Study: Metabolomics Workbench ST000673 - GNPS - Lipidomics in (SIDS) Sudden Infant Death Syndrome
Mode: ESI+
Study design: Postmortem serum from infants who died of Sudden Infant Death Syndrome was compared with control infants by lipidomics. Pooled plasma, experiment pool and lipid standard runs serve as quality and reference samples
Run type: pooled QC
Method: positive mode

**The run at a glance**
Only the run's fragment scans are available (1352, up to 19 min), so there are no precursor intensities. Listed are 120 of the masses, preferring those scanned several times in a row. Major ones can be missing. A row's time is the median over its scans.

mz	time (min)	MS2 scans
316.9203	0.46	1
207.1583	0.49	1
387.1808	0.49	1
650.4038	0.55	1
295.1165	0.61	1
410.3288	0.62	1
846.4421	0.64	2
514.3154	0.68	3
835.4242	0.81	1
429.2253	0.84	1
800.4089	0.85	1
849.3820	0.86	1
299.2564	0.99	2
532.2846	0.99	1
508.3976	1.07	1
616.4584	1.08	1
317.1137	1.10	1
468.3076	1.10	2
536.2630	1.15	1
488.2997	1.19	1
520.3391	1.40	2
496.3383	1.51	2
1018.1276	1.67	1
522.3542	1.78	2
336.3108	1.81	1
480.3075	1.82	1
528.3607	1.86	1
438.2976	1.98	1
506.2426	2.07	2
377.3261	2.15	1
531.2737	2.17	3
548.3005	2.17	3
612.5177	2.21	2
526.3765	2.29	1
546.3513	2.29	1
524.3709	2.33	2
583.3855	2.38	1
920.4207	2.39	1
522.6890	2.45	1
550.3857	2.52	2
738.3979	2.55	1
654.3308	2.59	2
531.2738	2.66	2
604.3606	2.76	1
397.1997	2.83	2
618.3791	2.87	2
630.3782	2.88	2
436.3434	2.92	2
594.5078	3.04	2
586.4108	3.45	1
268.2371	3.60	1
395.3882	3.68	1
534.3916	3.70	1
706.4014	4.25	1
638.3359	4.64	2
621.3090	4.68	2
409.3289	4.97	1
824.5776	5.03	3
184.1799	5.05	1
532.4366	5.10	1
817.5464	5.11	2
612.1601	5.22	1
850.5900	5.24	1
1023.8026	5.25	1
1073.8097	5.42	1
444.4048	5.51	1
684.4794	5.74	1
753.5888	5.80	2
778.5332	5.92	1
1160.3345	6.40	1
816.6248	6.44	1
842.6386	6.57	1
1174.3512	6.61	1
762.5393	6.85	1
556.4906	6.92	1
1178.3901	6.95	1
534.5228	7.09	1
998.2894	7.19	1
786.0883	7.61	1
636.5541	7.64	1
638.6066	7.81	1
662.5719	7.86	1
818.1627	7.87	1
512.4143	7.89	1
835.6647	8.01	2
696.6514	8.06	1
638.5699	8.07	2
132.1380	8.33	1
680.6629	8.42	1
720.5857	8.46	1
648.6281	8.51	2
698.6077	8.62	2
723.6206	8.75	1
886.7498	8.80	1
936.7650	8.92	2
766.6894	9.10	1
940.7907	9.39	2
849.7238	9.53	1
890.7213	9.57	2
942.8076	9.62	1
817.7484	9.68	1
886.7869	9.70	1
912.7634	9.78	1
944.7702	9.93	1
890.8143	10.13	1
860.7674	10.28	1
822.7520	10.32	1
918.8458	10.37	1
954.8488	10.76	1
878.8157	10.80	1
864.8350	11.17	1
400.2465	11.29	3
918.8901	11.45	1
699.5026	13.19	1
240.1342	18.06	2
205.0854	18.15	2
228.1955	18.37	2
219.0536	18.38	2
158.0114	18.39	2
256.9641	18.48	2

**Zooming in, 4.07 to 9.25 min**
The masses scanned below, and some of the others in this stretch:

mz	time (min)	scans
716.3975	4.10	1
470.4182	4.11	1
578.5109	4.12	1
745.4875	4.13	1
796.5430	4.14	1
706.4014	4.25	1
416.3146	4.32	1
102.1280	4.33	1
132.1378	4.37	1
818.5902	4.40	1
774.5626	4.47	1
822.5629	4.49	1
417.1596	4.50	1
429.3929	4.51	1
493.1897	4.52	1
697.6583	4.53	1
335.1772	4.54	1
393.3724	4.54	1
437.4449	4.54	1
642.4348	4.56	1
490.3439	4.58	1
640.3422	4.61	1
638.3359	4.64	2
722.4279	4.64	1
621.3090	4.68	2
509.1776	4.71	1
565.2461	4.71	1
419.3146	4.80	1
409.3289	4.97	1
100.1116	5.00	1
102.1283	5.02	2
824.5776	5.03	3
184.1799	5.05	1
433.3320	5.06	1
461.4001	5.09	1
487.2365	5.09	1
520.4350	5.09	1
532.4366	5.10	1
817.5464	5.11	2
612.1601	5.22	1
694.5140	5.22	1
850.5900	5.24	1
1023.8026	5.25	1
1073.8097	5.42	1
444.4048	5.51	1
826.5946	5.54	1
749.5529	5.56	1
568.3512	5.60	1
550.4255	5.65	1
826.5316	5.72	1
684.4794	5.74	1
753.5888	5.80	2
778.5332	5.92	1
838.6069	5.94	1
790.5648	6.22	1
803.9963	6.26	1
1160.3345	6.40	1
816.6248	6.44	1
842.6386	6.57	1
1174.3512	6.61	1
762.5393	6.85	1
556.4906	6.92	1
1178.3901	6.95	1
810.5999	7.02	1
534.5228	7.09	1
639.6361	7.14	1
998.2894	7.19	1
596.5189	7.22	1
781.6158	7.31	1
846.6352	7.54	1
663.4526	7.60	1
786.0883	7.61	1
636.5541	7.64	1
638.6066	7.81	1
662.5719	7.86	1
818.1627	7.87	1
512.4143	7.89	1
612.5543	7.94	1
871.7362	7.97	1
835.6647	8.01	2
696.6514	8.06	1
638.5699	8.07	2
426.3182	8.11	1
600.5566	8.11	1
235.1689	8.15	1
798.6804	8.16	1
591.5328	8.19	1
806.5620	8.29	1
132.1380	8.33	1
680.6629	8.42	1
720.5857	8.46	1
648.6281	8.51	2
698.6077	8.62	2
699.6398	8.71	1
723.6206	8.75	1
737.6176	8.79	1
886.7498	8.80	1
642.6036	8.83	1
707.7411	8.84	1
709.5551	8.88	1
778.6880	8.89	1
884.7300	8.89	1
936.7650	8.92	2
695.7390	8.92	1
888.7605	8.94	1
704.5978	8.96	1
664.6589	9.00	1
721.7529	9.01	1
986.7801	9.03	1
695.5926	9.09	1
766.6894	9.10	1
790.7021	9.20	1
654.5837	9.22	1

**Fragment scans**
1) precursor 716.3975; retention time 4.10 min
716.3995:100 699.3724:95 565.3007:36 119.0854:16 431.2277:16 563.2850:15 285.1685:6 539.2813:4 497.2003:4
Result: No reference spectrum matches. Tentative formulas, best first: C37H59NNaO11+ 0.36. Mass differences fit NH3 to 699.3724. Small ions: 119.0854 C9H11+.

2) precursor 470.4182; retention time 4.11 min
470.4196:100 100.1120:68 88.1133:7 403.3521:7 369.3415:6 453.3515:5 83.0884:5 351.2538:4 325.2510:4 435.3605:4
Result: Ion formula C28H56NO4+; adduct and structure open. This scan alone may not settle the call.

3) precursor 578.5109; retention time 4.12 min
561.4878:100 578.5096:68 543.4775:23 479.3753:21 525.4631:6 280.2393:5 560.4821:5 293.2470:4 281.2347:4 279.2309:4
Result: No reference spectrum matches. Tentative formulas, best first: C36H68NO4+ 0.36. Mass differences fit NH3 to 561.4878, H2O + NH3 to 543.4775.

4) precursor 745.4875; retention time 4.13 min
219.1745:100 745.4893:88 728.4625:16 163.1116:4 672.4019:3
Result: Peaks explained: 728.4625 C44H62N3O6+, 219.1745 C15H23O+. Tentatively CC(C)(C)c1cc(Cn2c(=O)n(Cc3cc(C(C)(C)C)c(O)c(C(C)(C)C)c3)c(=O)n(Cc3cc(C(C)(C)C)c(O)c(C(C)(C)C)c3)c2=O)ccc1O (C44H61N3O6, [M+NH4]+).
Possible structures for C44H61N3O6 [M+NH4]+ (probability):
CC(C)(C)c1cc(Cn2c(=O)n(Cc3cc(C(C)(C)C)c(O)c(C(C)(C)C)c3)c(=O)n(Cc3cc(C(C)(C)C)c(O)c(C(C)(C)C)c3)c2=O)ccc1O: 67%
none of these: 33%

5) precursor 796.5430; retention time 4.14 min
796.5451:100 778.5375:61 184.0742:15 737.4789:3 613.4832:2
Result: C44H79NO9P+; most likely C44H78NO9P as [M+H]+. No structure assigned.

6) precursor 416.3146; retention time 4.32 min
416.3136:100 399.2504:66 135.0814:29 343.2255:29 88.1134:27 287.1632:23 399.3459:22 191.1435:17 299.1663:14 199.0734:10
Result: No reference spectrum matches. Formula: undetermined. Small ions: 135.0814 C9H11O+.

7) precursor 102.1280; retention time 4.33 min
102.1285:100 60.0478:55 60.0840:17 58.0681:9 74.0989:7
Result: Tentative composition C6H16N+.

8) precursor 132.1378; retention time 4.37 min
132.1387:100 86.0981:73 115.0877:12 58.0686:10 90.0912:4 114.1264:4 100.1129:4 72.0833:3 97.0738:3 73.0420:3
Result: Tentative composition C7H18NO+. This spectrum alone may not be enough to confirm it.

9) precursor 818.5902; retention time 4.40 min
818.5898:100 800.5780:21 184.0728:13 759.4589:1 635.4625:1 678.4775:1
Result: C44H85NO10P+; most likely C44H84NO10P as [M+H]+. No structure assigned. Likely class: Glycerophospholipids. This scan alone may not settle the call.

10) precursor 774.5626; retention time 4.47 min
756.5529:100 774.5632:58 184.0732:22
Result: Likely the lipid PC 34:2;O (C42H80NO9P, [M+H]+).

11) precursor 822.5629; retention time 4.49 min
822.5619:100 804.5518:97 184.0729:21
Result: Likely the lipid PC 38:6;O (C46H80NO9P, [M+H]+). This scan alone may not settle the call.

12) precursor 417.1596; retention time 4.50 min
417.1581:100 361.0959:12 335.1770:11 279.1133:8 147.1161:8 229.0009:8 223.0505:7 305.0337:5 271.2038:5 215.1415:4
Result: Assigned product ions: 361.0959 C15H23O6P2+, 335.1770 C19H28O3P+, 305.0337 C11H15O6P2+, 223.0505 C4H17O6P2+, 147.1161 C11H15+. [M+H]+ of C19H30O6P2; a weak lead is CC(C)(C)c1ccc(OP2OCC3(COP(O)OC3)CO2)c(C(C)(C)C)c1 or something close to it.
Possible structures for C19H30O6P2 [M+H]+ (probability):
CC(C)(C)c1ccc(OP2OCC3(COP(O)OC3)CO2)c(C(C)(C)C)c1: 46%
none of these: 54%

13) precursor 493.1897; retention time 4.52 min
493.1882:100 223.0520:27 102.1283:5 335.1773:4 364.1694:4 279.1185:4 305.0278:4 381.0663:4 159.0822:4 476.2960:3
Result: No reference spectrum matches. Formula: undetermined. Small ions: 102.1283 C6H16N+.

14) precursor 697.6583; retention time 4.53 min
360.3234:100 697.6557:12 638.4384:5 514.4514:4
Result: Tentative composition C44H86N2NaO2+.

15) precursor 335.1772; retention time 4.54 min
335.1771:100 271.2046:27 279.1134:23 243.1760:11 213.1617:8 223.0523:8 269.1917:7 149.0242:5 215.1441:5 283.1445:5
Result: Tentative composition C19H28O3P+. May be an in-source fragment.

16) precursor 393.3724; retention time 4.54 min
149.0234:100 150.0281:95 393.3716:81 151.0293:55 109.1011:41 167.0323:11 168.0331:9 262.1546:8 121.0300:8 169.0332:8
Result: Tentative composition C26H49O2+. This ion alone may not settle the call.

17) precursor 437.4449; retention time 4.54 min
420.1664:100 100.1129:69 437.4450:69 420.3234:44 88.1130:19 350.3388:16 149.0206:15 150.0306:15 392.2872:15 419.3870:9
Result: Tentative composition C28H57N2O+.

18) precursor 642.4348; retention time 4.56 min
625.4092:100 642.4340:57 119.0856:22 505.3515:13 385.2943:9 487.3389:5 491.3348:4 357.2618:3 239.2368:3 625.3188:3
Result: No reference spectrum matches. Formula: undetermined. Mass differences fit NH3 to 625.4092. Small ions: 119.0856 C9H11+.

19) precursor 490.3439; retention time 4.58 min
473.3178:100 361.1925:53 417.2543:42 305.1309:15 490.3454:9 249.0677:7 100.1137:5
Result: Tentative composition C29H49NO3P+.

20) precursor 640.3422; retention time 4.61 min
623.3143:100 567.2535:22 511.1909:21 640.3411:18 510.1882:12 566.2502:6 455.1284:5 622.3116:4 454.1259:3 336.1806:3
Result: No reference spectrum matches. Tentative formulas, best first: C35H50N3O6S+ 0.13.

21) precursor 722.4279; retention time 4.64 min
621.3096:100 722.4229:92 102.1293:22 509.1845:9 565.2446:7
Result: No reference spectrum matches. Tentative formulas, best first: C33H65NNaO14+ 0.10.

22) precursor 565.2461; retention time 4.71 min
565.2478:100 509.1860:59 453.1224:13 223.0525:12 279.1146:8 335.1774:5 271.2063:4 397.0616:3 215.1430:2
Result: Assigned product ions: 509.1860 C25H35O7P2+, 453.1224 C21H27O7P2+. Tentative composition C29H43O7P2+.

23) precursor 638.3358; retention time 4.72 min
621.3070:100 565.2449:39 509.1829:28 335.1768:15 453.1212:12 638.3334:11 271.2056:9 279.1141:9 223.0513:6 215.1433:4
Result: Tentative composition C33H54NO7P2+.

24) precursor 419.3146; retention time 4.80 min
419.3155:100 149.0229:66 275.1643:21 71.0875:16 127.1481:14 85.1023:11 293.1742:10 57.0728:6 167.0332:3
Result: [M+H]+ of C26H42O4; probably Diisononyl phthalate, CC(C)CCCCCCOC(=O)c1ccccc1C(=O)OCCCCCCC(C)C or a near isomer.
Possible structures for C26H42O4 [M+H]+ (probability):
Diisononyl phthalate, CC(C)CCCCCCOC(=O)c1ccccc1C(=O)OCCCCCCC(C)C: 38%
Bis(3,5,5-trimethylhexyl) phthalate, CC(CCOC(=O)c1ccccc1C(=O)OCCC(C)CC(C)(C)C)CC(C)(C)C: 8%
none of these: 54%

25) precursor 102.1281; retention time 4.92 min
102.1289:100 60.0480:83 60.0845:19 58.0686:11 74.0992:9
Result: Tentative composition C6H16N+.

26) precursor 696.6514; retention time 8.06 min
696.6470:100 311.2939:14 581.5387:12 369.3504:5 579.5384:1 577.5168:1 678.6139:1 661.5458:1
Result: Assigned ions: 369.3504 C27H45+, 311.2939 C20H39O2+. Tentative composition C43H86NO5+.
Possible structures (probability):
2-hydroxyethyl-methyl-bis(2-octadecanoyloxyethyl)azanium, CCCCCCCCCCCCCCCCCC(=O)OCC[N+](C)(CCO)CCOC(=O)CCCCCCCCCCCCCCCCC as [M]+: 41%
CCCCCCCCCCCCCCCCCC(=O)OCCN(CCCO)CCOC(=O)CCCCCCCCCCCCCCCCC as [M+H]+: 4%
none of these: 55%

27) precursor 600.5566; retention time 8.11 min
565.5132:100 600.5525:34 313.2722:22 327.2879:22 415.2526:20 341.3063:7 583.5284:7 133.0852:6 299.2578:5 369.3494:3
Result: Ion formula C36H74NO5+; adduct and structure open. This scan alone may not settle the call.

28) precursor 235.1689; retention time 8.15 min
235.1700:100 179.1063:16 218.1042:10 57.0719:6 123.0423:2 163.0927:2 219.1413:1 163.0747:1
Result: [M+H]+ of C15H22O2; a weak lead is 3,5-Ditert-butyl-4-hydroxybenzaldehyde, CC(C)(C)c1cc(C=O)cc(C(C)(C)C)c1O or something close to it.

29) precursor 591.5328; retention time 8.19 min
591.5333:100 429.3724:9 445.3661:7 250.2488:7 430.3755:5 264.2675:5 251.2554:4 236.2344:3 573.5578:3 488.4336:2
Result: Tentative composition C38H71O4+. This spectrum alone may not be enough to confirm it.

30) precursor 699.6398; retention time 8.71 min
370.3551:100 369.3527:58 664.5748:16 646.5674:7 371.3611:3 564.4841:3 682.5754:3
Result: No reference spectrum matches. Tentative formulas, best first: C45H83N2O3+ 0.12.

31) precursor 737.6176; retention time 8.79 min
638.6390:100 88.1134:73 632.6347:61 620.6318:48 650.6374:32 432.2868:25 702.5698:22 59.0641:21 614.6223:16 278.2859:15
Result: Tentative composition C47H81N2O4+. This ion alone may not settle the call.

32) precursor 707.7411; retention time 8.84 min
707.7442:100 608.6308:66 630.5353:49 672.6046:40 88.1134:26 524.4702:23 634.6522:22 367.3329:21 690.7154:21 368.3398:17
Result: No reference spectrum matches. Formula: undetermined. Mass differences fit NH3 to 690.7154.

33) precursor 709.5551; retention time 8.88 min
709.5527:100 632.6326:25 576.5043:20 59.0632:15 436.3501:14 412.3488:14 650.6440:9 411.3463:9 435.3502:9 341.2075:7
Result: Tentative composition C47H74NaO3+. This ion alone may not settle the call.

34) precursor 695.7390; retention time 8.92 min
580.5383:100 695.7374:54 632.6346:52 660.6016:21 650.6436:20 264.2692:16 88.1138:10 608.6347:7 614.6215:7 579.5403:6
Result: Reads as inorganic or metal-containing ion.

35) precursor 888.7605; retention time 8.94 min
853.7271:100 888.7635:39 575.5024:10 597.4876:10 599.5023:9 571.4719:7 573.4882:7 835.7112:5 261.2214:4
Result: C55H102NO7+; most likely C55H98O7 as [M+NH4]+. No structure assigned.

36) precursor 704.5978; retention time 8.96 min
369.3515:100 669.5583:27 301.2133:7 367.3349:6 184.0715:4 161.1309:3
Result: [M+NH4]+ of CE 20:5;O, C47H74O3.

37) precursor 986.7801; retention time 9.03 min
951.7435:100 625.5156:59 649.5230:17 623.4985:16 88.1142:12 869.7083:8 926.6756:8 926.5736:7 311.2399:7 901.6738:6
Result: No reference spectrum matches. Formula: undetermined. Mass differences fit H2O + NH3 to 951.7435.

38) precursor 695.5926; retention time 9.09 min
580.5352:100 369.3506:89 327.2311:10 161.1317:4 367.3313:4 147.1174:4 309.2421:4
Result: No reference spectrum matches. Tentative formulas, best first: C41H79N2O6+ 0.24.

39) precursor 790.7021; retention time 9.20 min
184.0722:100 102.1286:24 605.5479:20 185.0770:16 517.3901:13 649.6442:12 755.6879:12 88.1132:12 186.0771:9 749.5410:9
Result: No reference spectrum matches. Formula: undetermined. Small ions: 102.1286 C6H16N+.

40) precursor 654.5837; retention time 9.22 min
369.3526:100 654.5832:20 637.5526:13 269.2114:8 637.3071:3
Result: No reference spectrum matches. Tentative formulas, best first: C43H76NO3+ 0.36.

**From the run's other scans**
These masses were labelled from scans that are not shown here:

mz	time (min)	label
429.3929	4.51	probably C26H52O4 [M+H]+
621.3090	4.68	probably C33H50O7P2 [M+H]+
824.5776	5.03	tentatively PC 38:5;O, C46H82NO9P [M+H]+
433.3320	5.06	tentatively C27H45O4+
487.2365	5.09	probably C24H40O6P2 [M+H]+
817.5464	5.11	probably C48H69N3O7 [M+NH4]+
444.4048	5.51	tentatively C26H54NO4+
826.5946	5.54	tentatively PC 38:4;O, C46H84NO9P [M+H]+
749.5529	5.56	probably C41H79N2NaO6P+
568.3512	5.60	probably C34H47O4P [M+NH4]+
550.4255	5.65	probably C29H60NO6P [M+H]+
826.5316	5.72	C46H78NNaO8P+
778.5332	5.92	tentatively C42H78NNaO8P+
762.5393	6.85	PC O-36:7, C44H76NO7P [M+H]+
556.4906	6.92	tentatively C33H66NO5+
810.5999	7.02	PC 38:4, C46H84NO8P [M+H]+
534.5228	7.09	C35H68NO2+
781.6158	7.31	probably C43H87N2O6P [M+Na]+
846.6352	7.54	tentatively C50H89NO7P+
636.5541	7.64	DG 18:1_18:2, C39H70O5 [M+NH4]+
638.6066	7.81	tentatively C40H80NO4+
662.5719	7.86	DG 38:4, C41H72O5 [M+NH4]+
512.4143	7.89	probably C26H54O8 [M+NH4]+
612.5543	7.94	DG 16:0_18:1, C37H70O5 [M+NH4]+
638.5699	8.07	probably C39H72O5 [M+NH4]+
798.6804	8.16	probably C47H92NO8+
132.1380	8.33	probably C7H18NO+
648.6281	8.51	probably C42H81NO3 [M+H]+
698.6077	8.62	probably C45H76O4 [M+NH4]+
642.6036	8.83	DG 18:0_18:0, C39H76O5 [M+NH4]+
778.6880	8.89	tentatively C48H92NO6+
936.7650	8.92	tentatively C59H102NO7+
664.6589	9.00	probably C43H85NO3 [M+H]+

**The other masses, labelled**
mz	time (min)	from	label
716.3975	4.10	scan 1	unknown
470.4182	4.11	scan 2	probably C28H56NO4+
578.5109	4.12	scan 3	unknown
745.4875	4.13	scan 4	tentatively CC(C)(C)c1cc(Cn2c(=O)n(Cc3cc(C(C)(C)C)c(O)c(C(C)(C)C)c3)c(=O)n(Cc3cc(C(C)(C)C)c(O)c(C(C)(C)C)c3)c2=O)ccc1O, C44H61N3O6 [M+NH4]+, usually a lab contaminant
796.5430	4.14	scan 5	probably C44H78NO9P [M+H]+
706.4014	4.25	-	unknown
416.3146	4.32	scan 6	unknown
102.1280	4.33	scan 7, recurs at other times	tentatively C6H16N+ (perhaps background, or a peak's tail)
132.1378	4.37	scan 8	tentatively C7H18NO+
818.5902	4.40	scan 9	probably C44H84NO10P [M+H]+
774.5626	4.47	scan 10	likely PC 34:2;O, C42H80NO9P [M+H]+
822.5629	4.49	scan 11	likely PC 38:6;O, C46H80NO9P [M+H]+
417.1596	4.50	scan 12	tentatively CC(C)(C)c1ccc(OP2OCC3(COP(O)OC3)CO2)c(C(C)(C)C)c1 or an isomer, C19H30O6P2 [M+H]+, usually a lab contaminant
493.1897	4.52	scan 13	unknown
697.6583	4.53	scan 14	tentatively C44H86N2NaO2+
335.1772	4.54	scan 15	tentatively C19H28O3P+
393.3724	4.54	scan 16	tentatively C26H49O2+
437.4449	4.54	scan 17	tentatively C28H57N2O+
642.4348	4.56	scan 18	unknown
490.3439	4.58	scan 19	tentatively C29H49NO3P+
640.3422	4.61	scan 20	unknown
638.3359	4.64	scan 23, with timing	probably [M+NH4]+ of the molecule that gives 621.3090 (C33H50O7P2)
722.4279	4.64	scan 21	unknown
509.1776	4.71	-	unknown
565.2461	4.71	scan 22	tentatively C29H43O7P2+
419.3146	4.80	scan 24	likely Diisononyl phthalate or an isomer, C26H42O4 [M+H]+, usually a lab contaminant
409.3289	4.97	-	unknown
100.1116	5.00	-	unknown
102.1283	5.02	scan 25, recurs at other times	tentatively C6H16N+ (perhaps background, or a peak's tail)
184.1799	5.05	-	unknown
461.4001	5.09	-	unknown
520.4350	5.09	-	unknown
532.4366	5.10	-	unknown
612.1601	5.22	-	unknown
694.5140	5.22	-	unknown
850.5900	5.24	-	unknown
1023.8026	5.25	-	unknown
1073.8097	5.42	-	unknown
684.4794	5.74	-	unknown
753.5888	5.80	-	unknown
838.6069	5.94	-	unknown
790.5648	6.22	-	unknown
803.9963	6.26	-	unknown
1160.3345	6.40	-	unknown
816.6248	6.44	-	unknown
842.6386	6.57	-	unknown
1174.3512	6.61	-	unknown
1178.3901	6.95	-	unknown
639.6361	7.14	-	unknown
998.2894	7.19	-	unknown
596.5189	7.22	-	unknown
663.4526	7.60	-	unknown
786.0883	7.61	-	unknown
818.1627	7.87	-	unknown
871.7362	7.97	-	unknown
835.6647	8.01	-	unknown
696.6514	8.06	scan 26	tentatively C43H86NO5+
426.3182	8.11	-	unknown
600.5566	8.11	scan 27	probably C36H74NO5+
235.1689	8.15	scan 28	tentatively 3,5-Ditert-butyl-4-hydroxybenzaldehyde or an isomer, C15H22O2 [M+H]+, usually a lab contaminant
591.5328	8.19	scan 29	tentatively C38H71O4+
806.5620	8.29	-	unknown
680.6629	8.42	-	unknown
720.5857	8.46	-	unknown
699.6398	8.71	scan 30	unknown
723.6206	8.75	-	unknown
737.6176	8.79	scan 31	tentatively C47H81N2O4+
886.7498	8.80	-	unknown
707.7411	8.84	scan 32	unknown
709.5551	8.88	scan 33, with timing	probably [M+Na]+ of the molecule that gives 704.5978 (CE 20:5;O)
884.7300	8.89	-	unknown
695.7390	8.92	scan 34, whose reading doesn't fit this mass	unknown
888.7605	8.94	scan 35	probably C55H98O7 [M+NH4]+
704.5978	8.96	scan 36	CE 20:5;O, C47H74O3 [M+NH4]+
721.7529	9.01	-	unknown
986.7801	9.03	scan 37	unknown
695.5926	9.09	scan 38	unknown
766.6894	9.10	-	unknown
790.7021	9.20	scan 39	unknown
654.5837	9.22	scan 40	unknown

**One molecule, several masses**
- At 4.68 min, 2 masses probably come from one molecule, C33H50O7P2: 621.3090 [M+H]+ and 638.3359 [M+NH4]+.
- At 8.96 min, 2 masses probably come from one molecule, CE 20:5;O (C47H74O3): 704.5978 [M+NH4]+ and 709.5551 [M+Na]+.